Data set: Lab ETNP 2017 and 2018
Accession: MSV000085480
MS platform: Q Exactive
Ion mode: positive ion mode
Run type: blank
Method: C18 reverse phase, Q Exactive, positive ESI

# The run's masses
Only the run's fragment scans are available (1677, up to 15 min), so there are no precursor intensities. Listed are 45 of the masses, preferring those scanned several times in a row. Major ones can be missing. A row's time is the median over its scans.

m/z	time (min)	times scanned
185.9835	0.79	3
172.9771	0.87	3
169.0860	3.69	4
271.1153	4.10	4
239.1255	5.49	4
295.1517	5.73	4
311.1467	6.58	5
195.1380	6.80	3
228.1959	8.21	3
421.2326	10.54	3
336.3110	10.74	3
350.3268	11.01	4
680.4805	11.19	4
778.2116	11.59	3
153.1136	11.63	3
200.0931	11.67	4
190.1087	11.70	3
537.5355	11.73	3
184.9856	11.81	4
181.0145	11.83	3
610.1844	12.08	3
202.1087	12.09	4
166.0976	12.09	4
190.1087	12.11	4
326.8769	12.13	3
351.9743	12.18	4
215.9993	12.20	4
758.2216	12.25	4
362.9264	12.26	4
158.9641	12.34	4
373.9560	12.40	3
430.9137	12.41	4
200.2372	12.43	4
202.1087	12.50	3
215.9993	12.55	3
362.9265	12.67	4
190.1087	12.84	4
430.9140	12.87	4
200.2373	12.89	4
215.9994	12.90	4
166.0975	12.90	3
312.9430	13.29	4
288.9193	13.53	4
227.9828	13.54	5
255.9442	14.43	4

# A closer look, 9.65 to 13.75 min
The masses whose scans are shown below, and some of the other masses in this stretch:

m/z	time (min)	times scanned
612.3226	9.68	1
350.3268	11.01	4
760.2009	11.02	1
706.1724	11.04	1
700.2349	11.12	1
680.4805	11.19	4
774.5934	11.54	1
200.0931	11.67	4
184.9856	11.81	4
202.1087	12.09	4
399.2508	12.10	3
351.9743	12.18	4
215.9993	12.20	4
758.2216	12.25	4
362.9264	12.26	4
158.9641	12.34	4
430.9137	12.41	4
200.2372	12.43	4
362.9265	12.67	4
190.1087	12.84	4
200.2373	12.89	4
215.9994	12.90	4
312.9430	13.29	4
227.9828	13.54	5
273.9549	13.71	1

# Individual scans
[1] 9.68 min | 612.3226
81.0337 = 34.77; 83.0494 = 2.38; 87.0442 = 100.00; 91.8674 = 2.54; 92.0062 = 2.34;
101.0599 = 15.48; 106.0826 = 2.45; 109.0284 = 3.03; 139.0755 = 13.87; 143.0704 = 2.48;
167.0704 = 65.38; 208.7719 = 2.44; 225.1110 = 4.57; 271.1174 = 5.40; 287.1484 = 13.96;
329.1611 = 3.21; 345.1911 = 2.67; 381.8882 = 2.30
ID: Likely formula C27H46O14 ([M+NH4]+, ion C27H50NO14+). (p = 0.83).
Peak assignments: 81.0337: C5H5O+ | 87.0442: C4H7O2+ | 101.0599: C5H9O2+ | 139.0755: C8H11O2+ | 167.0704: C9H11O3+ | 271.1174: C13H19O6+ | 287.1484: C14H23O6+

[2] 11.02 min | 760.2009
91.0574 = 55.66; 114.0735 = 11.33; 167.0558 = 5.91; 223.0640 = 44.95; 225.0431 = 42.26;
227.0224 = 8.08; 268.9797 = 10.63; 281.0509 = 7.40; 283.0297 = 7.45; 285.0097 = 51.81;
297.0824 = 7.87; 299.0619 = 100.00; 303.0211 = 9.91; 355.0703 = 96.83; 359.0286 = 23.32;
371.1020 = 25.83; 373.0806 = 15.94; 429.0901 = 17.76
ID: Likely siloxane background ion. (p = 0.95)

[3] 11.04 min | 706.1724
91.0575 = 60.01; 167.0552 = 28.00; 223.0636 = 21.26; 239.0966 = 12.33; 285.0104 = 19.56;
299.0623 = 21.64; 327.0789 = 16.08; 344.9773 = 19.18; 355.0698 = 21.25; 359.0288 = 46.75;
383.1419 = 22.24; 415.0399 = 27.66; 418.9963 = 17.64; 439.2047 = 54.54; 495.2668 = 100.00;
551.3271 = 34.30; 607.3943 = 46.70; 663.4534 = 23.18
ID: Likely siloxane background ion. A better scan would help confirm this. (p = 0.93)

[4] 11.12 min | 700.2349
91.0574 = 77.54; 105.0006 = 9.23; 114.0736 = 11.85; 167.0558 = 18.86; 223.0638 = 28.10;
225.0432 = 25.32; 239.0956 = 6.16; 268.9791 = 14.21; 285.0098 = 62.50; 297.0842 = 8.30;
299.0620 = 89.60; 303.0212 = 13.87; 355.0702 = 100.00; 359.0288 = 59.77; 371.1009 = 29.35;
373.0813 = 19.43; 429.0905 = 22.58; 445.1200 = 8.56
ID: Likely siloxane background ion. (p = 0.95)

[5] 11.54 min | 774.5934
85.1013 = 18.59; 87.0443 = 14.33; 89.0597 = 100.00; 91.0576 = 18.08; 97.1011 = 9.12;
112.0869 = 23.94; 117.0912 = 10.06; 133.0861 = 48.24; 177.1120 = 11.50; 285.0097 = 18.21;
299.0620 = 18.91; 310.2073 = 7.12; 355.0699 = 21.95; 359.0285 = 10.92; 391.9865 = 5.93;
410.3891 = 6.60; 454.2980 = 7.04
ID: Likely formula C39H80O13 ([M+NH4]+, ion C39H84NO13+). (p = 0.90). Class: Organooxygen compounds. A better scan would help confirm this.
Peak assignments: 85.1013: C6H13+ | 87.0443: C4H7O2+ | 89.0597: C4H9O2+ | 97.1011: C7H13+ | 117.0912: C6H13O2+ | 133.0861: C6H13O3+ | 177.1120: C8H17O4+ | 299.0620: C9H15O11+
Structure candidates for C39H80O13 [M+NH4]+, most likely first: 39% CCCCCCCCCCCCCCCOCCOCCOCCOCCOCCOCCOCCOCCOCCOCCOCCOCCO | 61% other

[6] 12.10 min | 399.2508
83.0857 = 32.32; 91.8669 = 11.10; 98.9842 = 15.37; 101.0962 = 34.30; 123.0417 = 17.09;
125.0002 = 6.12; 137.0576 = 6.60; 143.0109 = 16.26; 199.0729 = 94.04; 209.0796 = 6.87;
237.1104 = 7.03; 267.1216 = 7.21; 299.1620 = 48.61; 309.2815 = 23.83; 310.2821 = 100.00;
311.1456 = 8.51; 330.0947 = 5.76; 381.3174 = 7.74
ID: The ion is C18H40O7P+. (p = 0.98). Class: Organic phosphoric acids and derivatives. A better scan would help confirm this.
Peak assignments: 83.0857: C6H11+ | 98.9842: H4O4P+ | 101.0962: C6H13O+ | 125.0002: C2H6O4P+ | 143.0109: C2H8O5P+ | 199.0729: C6H16O5P+ | 299.1620: C12H28O6P+

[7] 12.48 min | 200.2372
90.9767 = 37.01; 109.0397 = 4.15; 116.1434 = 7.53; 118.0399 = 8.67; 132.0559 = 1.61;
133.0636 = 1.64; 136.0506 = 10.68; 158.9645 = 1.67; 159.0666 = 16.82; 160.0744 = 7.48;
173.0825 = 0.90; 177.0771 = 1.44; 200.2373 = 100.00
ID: Not annotated.

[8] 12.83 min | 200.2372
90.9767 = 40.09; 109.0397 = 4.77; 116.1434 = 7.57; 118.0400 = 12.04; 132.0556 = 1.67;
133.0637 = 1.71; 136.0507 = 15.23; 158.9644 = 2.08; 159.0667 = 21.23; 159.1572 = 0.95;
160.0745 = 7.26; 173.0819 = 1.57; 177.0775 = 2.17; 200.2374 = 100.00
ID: Unassigned.

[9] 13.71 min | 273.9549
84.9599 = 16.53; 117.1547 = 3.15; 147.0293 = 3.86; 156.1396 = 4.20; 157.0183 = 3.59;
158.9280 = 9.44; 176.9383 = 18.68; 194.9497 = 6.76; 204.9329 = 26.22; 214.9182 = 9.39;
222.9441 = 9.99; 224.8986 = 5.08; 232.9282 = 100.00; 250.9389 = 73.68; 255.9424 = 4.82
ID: Likely inorganic or metal-containing ion. (p = 0.80)

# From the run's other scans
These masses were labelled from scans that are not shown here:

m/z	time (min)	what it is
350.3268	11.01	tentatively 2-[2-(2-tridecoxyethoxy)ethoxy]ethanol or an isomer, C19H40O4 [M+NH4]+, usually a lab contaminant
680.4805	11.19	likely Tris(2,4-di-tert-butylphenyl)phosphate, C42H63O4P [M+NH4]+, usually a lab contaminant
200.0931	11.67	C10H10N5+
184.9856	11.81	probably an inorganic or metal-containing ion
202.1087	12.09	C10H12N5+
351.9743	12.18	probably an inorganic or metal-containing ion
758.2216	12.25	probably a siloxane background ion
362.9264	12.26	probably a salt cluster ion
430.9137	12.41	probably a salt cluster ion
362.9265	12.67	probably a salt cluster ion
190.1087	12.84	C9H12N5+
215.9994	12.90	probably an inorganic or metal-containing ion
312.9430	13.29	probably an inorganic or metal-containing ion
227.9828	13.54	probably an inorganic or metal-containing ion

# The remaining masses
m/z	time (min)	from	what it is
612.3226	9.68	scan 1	probably C27H46O14 [M+NH4]+
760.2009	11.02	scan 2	probably a siloxane background ion
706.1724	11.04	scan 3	probably a siloxane background ion
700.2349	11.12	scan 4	probably a siloxane background ion
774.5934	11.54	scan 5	probably C39H80O13 [M+NH4]+
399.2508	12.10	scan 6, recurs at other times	probably C18H40O7P+ (perhaps background, or a peak's tail)
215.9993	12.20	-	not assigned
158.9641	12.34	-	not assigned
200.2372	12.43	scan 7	not assigned
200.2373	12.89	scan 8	not assigned
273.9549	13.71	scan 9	probably an inorganic or metal-containing ion